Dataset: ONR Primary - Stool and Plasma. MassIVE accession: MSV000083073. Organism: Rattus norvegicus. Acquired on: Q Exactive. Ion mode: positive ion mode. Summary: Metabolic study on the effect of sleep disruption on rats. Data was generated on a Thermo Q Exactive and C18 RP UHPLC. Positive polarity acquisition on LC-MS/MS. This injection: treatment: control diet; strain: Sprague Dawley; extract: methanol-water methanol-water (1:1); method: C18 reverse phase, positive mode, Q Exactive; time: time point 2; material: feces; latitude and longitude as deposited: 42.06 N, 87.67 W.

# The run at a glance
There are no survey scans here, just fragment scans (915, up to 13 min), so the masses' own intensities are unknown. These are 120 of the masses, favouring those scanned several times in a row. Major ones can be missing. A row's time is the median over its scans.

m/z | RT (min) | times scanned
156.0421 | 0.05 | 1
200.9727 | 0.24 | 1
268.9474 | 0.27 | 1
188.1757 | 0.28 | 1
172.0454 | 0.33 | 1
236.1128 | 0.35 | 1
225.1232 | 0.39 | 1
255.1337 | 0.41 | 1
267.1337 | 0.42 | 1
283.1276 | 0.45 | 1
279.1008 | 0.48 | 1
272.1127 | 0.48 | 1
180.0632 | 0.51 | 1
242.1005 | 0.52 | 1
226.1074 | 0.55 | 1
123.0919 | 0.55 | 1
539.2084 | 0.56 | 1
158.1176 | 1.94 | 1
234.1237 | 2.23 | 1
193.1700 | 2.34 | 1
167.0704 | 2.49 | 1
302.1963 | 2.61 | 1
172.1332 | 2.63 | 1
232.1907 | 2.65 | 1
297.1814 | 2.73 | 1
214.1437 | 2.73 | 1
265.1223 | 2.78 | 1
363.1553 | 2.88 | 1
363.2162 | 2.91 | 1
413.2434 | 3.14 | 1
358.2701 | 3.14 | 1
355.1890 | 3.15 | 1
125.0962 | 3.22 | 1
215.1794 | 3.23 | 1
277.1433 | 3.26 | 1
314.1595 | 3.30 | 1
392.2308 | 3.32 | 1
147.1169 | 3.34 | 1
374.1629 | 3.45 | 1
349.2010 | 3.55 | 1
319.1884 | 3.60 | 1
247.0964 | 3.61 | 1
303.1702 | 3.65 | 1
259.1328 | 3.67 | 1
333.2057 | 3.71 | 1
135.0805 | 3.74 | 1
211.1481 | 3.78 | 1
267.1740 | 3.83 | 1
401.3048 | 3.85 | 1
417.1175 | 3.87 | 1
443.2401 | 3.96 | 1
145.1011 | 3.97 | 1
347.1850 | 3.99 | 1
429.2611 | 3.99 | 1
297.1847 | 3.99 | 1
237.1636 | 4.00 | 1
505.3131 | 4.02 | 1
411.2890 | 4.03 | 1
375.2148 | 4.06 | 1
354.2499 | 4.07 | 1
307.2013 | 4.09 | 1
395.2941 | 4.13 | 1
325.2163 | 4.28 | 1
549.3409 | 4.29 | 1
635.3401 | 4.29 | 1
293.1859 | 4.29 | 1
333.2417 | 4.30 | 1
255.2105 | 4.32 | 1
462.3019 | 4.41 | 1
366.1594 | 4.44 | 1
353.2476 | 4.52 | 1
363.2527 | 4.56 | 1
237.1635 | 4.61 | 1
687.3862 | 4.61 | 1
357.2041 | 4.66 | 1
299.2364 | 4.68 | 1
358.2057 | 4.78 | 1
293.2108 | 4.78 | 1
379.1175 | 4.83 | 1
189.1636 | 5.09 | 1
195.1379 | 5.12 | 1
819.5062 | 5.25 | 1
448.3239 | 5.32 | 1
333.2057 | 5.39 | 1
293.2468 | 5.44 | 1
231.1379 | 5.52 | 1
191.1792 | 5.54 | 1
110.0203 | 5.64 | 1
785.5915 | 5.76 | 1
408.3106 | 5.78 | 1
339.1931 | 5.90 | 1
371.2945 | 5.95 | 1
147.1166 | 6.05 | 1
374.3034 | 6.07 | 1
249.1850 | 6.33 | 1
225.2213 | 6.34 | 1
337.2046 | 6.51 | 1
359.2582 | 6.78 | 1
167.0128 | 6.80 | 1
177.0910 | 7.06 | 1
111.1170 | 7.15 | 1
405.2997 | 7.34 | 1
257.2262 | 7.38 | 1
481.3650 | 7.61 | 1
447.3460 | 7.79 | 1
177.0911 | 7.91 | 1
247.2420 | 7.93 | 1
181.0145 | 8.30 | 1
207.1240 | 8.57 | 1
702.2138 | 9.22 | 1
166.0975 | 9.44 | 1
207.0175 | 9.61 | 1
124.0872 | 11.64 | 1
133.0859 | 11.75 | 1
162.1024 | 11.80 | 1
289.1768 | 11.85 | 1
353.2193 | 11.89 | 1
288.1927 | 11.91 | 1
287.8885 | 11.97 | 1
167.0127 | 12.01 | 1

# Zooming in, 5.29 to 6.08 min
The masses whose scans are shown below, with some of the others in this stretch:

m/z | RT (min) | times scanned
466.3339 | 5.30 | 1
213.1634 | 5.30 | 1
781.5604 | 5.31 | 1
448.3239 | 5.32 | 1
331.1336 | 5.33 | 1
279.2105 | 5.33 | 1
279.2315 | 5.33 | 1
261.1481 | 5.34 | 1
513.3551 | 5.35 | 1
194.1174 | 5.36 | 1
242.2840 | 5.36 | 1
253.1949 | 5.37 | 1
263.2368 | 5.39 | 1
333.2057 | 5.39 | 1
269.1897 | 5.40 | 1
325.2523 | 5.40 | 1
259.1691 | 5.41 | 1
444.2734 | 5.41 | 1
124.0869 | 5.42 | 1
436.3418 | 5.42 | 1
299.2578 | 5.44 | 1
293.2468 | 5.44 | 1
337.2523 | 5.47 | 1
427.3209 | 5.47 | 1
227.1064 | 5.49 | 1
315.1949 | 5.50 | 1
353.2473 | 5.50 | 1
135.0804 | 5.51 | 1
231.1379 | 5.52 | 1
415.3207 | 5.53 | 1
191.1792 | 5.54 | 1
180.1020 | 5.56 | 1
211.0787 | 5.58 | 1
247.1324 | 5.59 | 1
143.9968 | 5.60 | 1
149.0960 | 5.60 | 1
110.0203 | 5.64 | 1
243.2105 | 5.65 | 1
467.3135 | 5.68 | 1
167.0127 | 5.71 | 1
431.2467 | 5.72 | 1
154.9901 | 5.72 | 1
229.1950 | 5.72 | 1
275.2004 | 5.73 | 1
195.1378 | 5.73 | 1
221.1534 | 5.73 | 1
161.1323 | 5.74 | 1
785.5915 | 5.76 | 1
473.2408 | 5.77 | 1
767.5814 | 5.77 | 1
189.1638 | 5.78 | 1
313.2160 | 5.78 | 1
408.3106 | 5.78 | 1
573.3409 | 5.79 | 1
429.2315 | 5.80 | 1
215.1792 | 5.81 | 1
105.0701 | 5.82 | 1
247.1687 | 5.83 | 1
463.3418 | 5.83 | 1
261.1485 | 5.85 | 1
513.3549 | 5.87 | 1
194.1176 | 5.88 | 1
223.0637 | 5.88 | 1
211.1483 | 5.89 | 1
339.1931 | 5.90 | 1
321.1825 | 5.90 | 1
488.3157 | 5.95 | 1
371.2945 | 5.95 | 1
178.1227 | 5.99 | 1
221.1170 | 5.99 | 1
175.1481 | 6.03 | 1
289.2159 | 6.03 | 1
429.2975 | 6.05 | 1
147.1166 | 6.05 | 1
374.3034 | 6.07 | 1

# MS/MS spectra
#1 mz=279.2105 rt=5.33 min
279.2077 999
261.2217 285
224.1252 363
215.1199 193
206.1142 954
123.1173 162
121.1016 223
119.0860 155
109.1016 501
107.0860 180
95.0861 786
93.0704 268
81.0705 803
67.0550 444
Low-mass fragments fit 123.1173 C9H15+, 121.1016 C9H13+, 119.0860 C9H11+, 109.1016 C8H13+, 107.0860 C8H11+, 95.0861 C7H11+, 93.0704 C7H9+, 81.0705 C6H9+. Formula: undetermined. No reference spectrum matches.

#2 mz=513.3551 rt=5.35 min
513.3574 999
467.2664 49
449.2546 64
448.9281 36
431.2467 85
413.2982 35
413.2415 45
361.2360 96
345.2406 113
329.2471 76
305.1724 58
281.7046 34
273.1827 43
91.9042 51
The ion is C30H50NaO5+. This scan alone may not settle the call.

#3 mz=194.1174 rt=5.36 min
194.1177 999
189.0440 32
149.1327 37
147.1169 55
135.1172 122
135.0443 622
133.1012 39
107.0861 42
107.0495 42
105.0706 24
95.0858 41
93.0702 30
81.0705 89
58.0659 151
The ion is C11H16NO2+.
Assigned peaks:
  m/z 58.0659 C3H8N+
  m/z 81.0705 C6H9+
  m/z 93.0702 C7H9+
  m/z 95.0858 C7H11+
  m/z 107.0495 C7H7O+
  m/z 107.0861 C8H11+
  m/z 133.1012 C10H13+
  m/z 135.0443 C8H7O2+
  m/z 135.1172 C10H15+
  m/z 194.1177 C11H16NO2+ precursor

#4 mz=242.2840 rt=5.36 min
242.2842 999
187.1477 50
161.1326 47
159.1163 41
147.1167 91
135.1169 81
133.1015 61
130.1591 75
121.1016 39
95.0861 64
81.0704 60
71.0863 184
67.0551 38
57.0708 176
The ion is C16H36N+.

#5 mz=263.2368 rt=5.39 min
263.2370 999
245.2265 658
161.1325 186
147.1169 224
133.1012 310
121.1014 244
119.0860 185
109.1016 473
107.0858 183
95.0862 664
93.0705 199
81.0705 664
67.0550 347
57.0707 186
The ion is C18H31O+.
Assigned peaks:
  m/z 57.0707 C4H9+
  m/z 67.0550 C5H7+
  m/z 81.0705 C6H9+
  m/z 93.0705 C7H9+
  m/z 95.0862 C7H11+
  m/z 107.0858 C8H11+
  m/z 109.1016 C8H13+
  m/z 119.0860 C9H11+
  m/z 121.1014 C9H13+
  m/z 133.1012 C10H13+
  m/z 147.1169 C11H15+
  m/z 161.1325 C12H17+
  m/z 245.2265 C18H29+
  m/z 263.2370 C18H31O+ precursor

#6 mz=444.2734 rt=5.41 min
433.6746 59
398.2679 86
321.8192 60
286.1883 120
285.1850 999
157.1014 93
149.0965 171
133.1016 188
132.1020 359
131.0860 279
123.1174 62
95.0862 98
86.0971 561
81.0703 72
Ion C26H38NO5+, likely [M+H]+ of C26H37NO5; structure open.
Assigned peaks:
  m/z 81.0703 C6H9+
  m/z 86.0971 C5H12N+
  m/z 95.0862 C7H11+
  m/z 123.1174 C9H15+
  m/z 131.0860 C10H11+
  m/z 132.1020 C6H14NO2+
  m/z 133.1016 C10H13+
  m/z 149.0965 C10H13O+
  m/z 157.1014 C12H13+
  m/z 285.1850 C19H25O2+
Chance of each structure for C26H37NO5 [M+H]+:
  CCC(C)C(NC(=O)C(C)c1ccc2c(c1)CCC1C(C)(C(=O)O)CCCC21C)C(=O)O (in silico): 0.10
  not listed: 0.90

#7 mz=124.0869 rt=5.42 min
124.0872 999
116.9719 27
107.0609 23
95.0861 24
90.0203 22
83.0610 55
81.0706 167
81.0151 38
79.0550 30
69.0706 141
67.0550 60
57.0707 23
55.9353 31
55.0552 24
Tentative composition C6H10N3+.

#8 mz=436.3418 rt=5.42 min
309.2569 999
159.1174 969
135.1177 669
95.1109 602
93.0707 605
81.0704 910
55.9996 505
The ion is C26H46NO4+. Class: Steroids and steroid derivatives.
Assigned peaks:
  m/z 81.0704 C6H9+
  m/z 93.0707 C7H9+
  m/z 135.1177 C10H15+
  m/z 159.1174 C12H15+

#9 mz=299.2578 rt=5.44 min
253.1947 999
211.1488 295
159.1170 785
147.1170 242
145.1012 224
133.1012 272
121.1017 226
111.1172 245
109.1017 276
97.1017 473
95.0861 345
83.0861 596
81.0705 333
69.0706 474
Tentative composition C18H35O3+.
Assigned peaks:
  m/z 69.0706 C5H9+
  m/z 81.0705 C6H9+
  m/z 83.0861 C6H11+
  m/z 95.0861 C7H11+
  m/z 97.1017 C7H13+
  m/z 109.1017 C8H13+
  m/z 111.1172 C8H15+
  m/z 121.1017 C9H13+
  m/z 133.1012 C10H13+
  m/z 145.1012 C11H13+
  m/z 147.1170 C11H15+
  m/z 159.1170 C12H15+
Chance of each structure for C18H34O3 [M+H]+:
  FA 18:1+1O, CCCCCCCCC1OC1CCCCCCCC(=O)O: 0.07
  not listed: 0.93

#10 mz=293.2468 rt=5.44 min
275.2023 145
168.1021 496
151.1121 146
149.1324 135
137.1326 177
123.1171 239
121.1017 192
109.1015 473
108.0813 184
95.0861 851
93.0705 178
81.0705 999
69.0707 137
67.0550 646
A weak lead: FA 18:3 methyl ester, C19H32O2, [M+H]+.
Assigned peaks:
  m/z 67.0550 C5H7+
  m/z 69.0707 C5H9+
  m/z 81.0705 C6H9+
  m/z 93.0705 C7H9+
  m/z 95.0861 C7H11+
  m/z 109.1015 C8H13+
  m/z 121.1017 C9H13+
  m/z 123.1171 C9H15+
  m/z 137.1326 C10H17+
  m/z 149.1324 C11H17+
  m/z 151.1121 C10H15O+

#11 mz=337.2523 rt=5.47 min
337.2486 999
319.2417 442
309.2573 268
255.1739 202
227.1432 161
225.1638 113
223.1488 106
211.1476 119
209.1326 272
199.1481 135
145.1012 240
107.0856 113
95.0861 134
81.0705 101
Neutral losses: H2O to 319.2417, CO to 309.2573. Low-mass fragments fit 145.1012 C11H13+, 107.0856 C8H11+, 95.0861 C7H11+, 81.0705 C6H9+. Formula: undetermined. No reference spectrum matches.

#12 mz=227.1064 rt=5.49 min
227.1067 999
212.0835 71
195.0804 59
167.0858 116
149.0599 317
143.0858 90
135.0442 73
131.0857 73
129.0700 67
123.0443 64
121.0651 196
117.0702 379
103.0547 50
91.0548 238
[M+H]+ of C15H14O2; best candidate, uncertain: Pinosylvin methyl ether, COc1cc(O)cc(C=Cc2ccccc2)c1. Class: Stilbenes.
Assigned peaks:
  m/z 91.0548 C7H7+
  m/z 103.0547 C8H7+
  m/z 117.0702 C9H9+
  m/z 121.0651 C8H9O+
  m/z 123.0443 C7H7O2+
  m/z 129.0700 C10H9+
  m/z 131.0857 C10H11+
  m/z 135.0442 C8H7O2+
  m/z 143.0858 C11H11+
  m/z 149.0599 C9H9O2+
  m/z 167.0858 C13H11+
  m/z 195.0804 C14H11O+
  m/z 212.0835 C14H12O2+•
  m/z 227.1067 C15H15O2+ precursor
Chance of each structure for C15H14O2 [M+H]+:
  Pinosylvin methyl ether, COc1cc(O)cc(C=Cc2ccccc2)c1: 0.65
  C=C1C(OC)=CC(=O)C1C=Cc1ccccc1: 0.04
  5-methoxy-2-[(E)-2-phenylethenyl]phenol, COc1ccc(C=Cc2ccccc2)c(O)c1: 0.03
  not listed: 0.28

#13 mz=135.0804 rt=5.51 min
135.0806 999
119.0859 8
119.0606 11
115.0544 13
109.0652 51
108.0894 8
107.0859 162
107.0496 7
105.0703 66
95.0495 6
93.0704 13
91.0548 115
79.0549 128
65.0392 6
The ion is C9H11O+.
Assigned peaks:
  m/z 79.0549 C6H7+
  m/z 91.0548 C7H7+
  m/z 93.0704 C7H9+
  m/z 105.0703 C8H9+
  m/z 107.0496 C7H7O+
  m/z 107.0859 C8H11+
  m/z 109.0652 C7H9O+
  m/z 135.0806 C9H11O+ precursor

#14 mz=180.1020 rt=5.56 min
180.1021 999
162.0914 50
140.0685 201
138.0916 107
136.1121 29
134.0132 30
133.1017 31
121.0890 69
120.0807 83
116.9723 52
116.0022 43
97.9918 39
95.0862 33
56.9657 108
The ion is C10H14NO2+.

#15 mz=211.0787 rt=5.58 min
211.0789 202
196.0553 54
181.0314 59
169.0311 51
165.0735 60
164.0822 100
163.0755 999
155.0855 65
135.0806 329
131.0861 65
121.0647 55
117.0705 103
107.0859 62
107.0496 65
Ion C11H15O2S+, likely [M+H]+ of C11H14O2S; structure open.
Assigned peaks:
  m/z 107.0496 C7H7O+
  m/z 107.0859 C8H11+
  m/z 117.0705 C9H9+
  m/z 121.0647 C8H9O+
  m/z 131.0861 C10H11+
  m/z 135.0806 C9H11O+
  m/z 163.0755 C10H11O2+
  m/z 165.0735 C10H13S+
  m/z 181.0314 C9H9O2S+
  m/z 211.0789 C11H15O2S+ precursor

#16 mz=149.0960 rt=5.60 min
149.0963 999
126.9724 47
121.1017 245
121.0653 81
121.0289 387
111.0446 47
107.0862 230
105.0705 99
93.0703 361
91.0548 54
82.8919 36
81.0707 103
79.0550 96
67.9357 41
The ion is C10H13O+.
Assigned peaks:
  m/z 79.0550 C6H7+
  m/z 81.0707 C6H9+
  m/z 91.0548 C7H7+
  m/z 93.0703 C7H9+
  m/z 105.0705 C8H9+
  m/z 107.0862 C8H11+
  m/z 121.0653 C8H9O+
  m/z 121.1017 C9H13+
  m/z 149.0963 C10H13O+ precursor

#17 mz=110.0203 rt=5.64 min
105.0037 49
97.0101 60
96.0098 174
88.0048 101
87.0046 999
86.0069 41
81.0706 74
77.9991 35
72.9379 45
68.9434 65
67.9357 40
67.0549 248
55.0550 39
Reads as inorganic or metal-containing ion. This scan alone may not settle the call.

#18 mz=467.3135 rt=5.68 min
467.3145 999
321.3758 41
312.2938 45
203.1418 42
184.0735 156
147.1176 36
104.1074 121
Low-mass fragments fit 147.1176 C11H15+, 104.1074 C5H14NO+. Commonly read as 104.1074 (choline), though other structures fit. Formula: undetermined. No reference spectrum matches.

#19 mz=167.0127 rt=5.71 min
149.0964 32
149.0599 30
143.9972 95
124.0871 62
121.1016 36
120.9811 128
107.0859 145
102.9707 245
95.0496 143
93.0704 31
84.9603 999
Reads as inorganic or metal-containing ion.

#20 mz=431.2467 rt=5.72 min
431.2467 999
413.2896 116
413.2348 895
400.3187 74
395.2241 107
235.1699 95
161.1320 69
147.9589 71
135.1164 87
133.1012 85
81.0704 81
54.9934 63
Low-mass fragments fit 133.1012 C10H13+, 81.0704 C6H9+. Formula: undetermined. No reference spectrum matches.

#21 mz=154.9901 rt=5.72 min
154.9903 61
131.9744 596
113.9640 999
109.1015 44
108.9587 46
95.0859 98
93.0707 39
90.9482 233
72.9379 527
Reads as inorganic or metal-containing ion.

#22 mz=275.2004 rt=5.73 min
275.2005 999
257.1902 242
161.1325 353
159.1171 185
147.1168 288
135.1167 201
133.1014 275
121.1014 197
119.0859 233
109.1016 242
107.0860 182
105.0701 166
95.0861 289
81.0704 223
Neutral losses: H2O to 257.1902. Low-mass fragments fit 161.1325 C12H17+, 159.1171 C12H15+, 147.1168 C11H15+, 135.1167 C10H15+, 133.1014 C10H13+, 121.1014 C9H13+, 119.0859 C9H11+, 109.1016 C8H13+, 107.0860 C8H11+, 105.0701 C8H9+, 95.0861 C7H11+, 81.0704 C6H9+. Formula: undetermined. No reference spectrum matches.

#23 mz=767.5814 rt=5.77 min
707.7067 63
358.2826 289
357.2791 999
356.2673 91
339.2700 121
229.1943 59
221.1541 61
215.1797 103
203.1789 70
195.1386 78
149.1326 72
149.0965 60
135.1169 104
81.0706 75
Tentatively CC(CCC(=O)OC1CCC2(C)C(CCC3C2CC(O)C2(C)C(C(C)CCC(=O)O)CCC32)C1)C1CCC2C3CCC4CC(O)CCC4(C)C3CC(O)C12C or a related isomer (C48H78O7, [M+H]+).
Assigned peaks:
  m/z 81.0706 C6H9+
  m/z 135.1169 C10H15+
  m/z 149.0965 C10H13O+
  m/z 149.1326 C11H17+
  m/z 195.1386 C12H19O2+
  m/z 215.1797 C16H23+
  m/z 221.1541 C14H21O2+
  m/z 339.2700 C24H35O+
  m/z 357.2791 C24H37O2+

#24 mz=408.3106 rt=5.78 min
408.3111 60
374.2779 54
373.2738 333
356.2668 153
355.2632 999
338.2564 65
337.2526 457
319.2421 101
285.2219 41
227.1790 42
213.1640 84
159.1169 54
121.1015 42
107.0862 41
Tentatively 7alpha-hydroxy-3-oxo-5beta-cholan-24-oate, CC(CCC(=O)O)C1CCC2C3C(O)CC4CC(=O)CCC4(C)C3CCC12C or a related isomer (C24H38O4, [M+NH4]+).
Assigned peaks:
  m/z 107.0862 C8H11+
  m/z 121.1015 C9H13+
  m/z 159.1169 C12H15+
  m/z 213.1640 C16H21+
  m/z 319.2421 C24H31+
  m/z 337.2526 C24H33O+
  m/z 355.2632 C24H35O2+
  m/z 373.2738 C24H37O3+
  m/z 408.3111 C24H42NO4+ precursor

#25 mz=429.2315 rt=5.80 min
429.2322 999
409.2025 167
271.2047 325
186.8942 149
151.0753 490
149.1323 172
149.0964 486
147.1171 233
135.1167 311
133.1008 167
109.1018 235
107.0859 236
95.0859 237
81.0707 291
Low-mass fragments fit 149.0964 C10H13O+, 147.1171 C11H15+, 135.1167 C10H15+, 109.1018 C8H13+, 107.0859 C8H11+, 95.0859 C7H11+. Candidate ion formulas, none certain: C23H33N4O2S+ 0.09. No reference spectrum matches.

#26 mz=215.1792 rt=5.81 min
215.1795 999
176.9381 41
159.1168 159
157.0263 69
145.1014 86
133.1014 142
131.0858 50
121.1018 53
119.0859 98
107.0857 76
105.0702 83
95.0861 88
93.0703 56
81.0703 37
The ion is C16H23+.
Assigned peaks:
  m/z 81.0703 C6H9+
  m/z 93.0703 C7H9+
  m/z 95.0861 C7H11+
  m/z 105.0702 C8H9+
  m/z 107.0857 C8H11+
  m/z 119.0859 C9H11+
  m/z 121.1018 C9H13+
  m/z 131.0858 C10H11+
  m/z 133.1014 C10H13+
  m/z 145.1014 C11H13+
  m/z 159.1168 C12H15+
  m/z 215.1795 C16H23+ precursor

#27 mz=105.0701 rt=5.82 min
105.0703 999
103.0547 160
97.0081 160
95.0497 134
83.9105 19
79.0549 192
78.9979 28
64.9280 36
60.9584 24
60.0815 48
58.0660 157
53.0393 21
The ion is C8H9+.

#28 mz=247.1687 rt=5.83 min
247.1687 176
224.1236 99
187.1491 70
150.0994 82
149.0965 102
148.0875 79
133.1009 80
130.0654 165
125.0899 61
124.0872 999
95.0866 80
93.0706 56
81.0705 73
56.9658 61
The ion is C16H23O2+. This scan alone may not settle the call.

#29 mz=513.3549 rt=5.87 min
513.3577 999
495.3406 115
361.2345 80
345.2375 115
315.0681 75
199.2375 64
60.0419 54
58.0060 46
Tentative composition C30H50NaO5+. This scan alone may not settle the call.

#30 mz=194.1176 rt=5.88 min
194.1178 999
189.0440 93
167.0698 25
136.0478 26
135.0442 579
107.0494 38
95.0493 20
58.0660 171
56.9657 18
[M]+ of C11H16NO2; best candidate, uncertain: (4-carboxyphenyl)methyl-trimethylazanium, C[N+](C)(C)Cc1ccc(C(=O)O)cc1.
Assigned peaks:
  m/z 58.0660 C3H8N+
  m/z 107.0494 C7H7O+
  m/z 135.0442 C8H7O2+
  m/z 194.1178 C11H16NO2+ precursor
Chance of each structure for C11H16NO2 [M]+:
  (4-carboxyphenyl)methyl-trimethylazanium, C[N+](C)(C)Cc1ccc(C(=O)O)cc1: 0.57
  (3-carboxyphenyl)methyl-trimethylazanium, C[N+](C)(C)Cc1cccc(C(=O)O)c1: 0.06
  not listed: 0.37

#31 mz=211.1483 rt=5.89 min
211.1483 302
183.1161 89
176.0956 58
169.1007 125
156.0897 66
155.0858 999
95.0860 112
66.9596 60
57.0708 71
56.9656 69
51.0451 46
The ion is C16H19+. This scan alone may not settle the call.
Assigned peaks:
  m/z 57.0708 C4H9+
  m/z 95.0860 C7H11+
  m/z 155.0858 C12H11+
  m/z 169.1007 C13H13+
  m/z 211.1483 C16H19+ precursor

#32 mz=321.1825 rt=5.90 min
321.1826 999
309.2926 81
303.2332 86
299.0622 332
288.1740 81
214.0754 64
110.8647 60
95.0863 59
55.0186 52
Tentative composition C20H26NaO2+. This ion alone may not settle the call.

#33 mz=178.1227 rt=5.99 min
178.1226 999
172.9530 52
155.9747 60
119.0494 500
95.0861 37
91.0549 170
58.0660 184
The ion is C11H16NO+.
Assigned peaks:
  m/z 58.0660 C3H8N+
  m/z 91.0549 C7H7+
  m/z 95.0861 C7H11+
  m/z 119.0494 C8H7O+
  m/z 178.1226 C11H16NO+ precursor
Chance of each structure for C11H16NO [M]+:
  (3-formylphenyl)methyl-trimethylazanium, C[N+](C)(C)Cc1cccc(C=O)c1: 0.34
  (2-formylphenyl)methyl-trimethylazanium, C[N+](C)(C)Cc1ccccc1C=O: 0.27
  trimethyl(phenacyl)azanium, C[N+](C)(C)CC(=O)c1ccccc1: 0.16
  (4-formylphenyl)methyl-trimethylazanium, C[N+](C)(C)Cc1ccc(C=O)cc1: 0.04
  not listed: 0.19

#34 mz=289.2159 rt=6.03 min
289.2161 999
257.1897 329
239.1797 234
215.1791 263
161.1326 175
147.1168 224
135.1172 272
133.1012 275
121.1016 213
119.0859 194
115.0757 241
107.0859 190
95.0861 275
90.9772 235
The ion is C19H29O2+.
Assigned peaks:
  m/z 95.0861 C7H11+
  m/z 107.0859 C8H11+
  m/z 115.0757 C6H11O2+
  m/z 119.0859 C9H11+
  m/z 121.1016 C9H13+
  m/z 133.1012 C10H13+
  m/z 135.1172 C10H15+
  m/z 147.1168 C11H15+
  m/z 161.1326 C12H17+
  m/z 215.1791 C16H23+
  m/z 239.1797 C18H23+
  m/z 257.1897 C18H25O+
  m/z 289.2161 C19H29O2+ precursor

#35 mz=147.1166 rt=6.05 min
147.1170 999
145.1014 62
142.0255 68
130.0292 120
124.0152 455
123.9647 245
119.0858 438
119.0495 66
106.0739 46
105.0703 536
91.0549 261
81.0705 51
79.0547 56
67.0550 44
The ion is C11H15+.
Assigned peaks:
  m/z 67.0550 C5H7+
  m/z 79.0547 C6H7+
  m/z 81.0705 C6H9+
  m/z 91.0549 C7H7+
  m/z 105.0703 C8H9+
  m/z 119.0858 C9H11+
  m/z 147.1170 C11H15+ precursor

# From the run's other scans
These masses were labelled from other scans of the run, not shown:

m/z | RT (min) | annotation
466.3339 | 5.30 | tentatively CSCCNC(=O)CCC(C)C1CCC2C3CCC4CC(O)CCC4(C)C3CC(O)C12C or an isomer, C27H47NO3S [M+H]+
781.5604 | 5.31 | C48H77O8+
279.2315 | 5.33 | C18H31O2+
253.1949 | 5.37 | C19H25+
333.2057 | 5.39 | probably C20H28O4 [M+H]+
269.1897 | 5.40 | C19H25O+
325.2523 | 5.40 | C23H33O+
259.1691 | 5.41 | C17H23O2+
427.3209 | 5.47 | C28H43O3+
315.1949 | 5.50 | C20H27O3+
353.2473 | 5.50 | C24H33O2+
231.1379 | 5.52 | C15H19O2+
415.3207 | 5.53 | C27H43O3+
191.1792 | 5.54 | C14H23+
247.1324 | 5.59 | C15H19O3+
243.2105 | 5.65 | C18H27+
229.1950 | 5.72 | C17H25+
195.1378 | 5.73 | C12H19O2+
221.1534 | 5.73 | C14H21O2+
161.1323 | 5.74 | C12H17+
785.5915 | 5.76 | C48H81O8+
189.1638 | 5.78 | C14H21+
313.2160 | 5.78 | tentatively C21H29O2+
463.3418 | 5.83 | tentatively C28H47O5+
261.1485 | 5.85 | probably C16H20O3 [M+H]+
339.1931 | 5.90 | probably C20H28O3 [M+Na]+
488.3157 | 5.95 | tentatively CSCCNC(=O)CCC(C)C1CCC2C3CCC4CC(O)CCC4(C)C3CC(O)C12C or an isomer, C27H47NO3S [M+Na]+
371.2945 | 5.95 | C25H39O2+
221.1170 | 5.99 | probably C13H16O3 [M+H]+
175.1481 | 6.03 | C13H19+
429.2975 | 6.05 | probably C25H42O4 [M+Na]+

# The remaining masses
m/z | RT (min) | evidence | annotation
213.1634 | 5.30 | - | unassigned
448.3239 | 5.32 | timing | probably [M+H-H2O]+ of the molecule that gives 466.3339 (C27H47NO3S)
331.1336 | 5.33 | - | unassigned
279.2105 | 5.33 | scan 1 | unassigned
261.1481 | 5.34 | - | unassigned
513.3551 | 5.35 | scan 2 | probably C30H50NaO5+
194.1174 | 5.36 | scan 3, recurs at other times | C11H16NO2+ (perhaps background, or a peak's tail)
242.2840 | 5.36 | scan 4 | probably C16H36N+
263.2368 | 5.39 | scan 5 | C18H31O+
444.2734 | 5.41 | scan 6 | probably C26H37NO5 [M+H]+
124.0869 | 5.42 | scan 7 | tentatively C6H10N3+
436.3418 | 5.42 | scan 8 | C26H46NO4+
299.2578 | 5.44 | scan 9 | tentatively C18H35O3+
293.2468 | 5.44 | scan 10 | tentatively FA 18:3 methyl ester, C19H32O2 [M+H]+
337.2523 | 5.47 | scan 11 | unassigned
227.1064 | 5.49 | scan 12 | tentatively Pinosylvin methyl ether, C15H14O2 [M+H]+
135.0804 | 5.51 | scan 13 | C9H11O+
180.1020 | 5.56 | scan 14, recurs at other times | probably C10H14NO2+ (perhaps background, or a peak's tail)
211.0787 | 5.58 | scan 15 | probably C11H14O2S [M+H]+
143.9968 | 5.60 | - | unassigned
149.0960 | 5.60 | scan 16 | C10H13O+
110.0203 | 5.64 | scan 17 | probably an inorganic or metal-containing ion
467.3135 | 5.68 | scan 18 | unassigned
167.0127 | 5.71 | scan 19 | probably an inorganic or metal-containing ion
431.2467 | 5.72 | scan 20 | unassigned
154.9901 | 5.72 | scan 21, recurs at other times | probably an inorganic or metal-containing ion (perhaps background, or a peak's tail)
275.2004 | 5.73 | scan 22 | unassigned
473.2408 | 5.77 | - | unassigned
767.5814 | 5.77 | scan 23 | tentatively CC(CCC(=O)OC1CCC2(C)C(CCC3C2CC(O)C2(C)C(C(C)CCC(=O)O)CCC32)C1)C1CCC2C3CCC4CC(O)CCC4(C)C3CC(O)C12C or an isomer, C48H78O7 [M+H]+
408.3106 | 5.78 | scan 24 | tentatively 7alpha-hydroxy-3-oxo-5beta-cholan-24-oate or an isomer, C24H38O4 [M+NH4]+
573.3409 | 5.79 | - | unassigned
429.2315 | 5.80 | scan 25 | unassigned
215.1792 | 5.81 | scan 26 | C16H23+
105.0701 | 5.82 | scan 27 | probably C8H9+
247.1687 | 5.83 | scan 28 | probably C16H23O2+
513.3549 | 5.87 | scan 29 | tentatively C30H50NaO5+
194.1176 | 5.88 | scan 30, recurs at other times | tentatively (4-carboxyphenyl)methyl-trimethylazanium, C11H16NO2 [M]+, usually a lab contaminant (perhaps background, or a peak's tail)
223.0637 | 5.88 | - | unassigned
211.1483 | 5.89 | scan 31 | probably C16H19+
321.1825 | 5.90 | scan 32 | tentatively C20H26NaO2+
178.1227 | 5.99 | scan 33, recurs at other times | C11H16NO+ (perhaps background, or a peak's tail)
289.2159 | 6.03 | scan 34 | C19H29O2+
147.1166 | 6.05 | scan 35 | C11H15+
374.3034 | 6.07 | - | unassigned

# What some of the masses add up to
- At 5.30 min, 2 masses probably come from one molecule, tentatively CSCCNC(=O)CCC(C)C1CCC2C3CCC4CC(O)CCC4(C)C3CC(O)C12C or an isomer (C27H47NO3S): 466.3339 [M+H]+ and 448.3239 [M+H-H2O]+.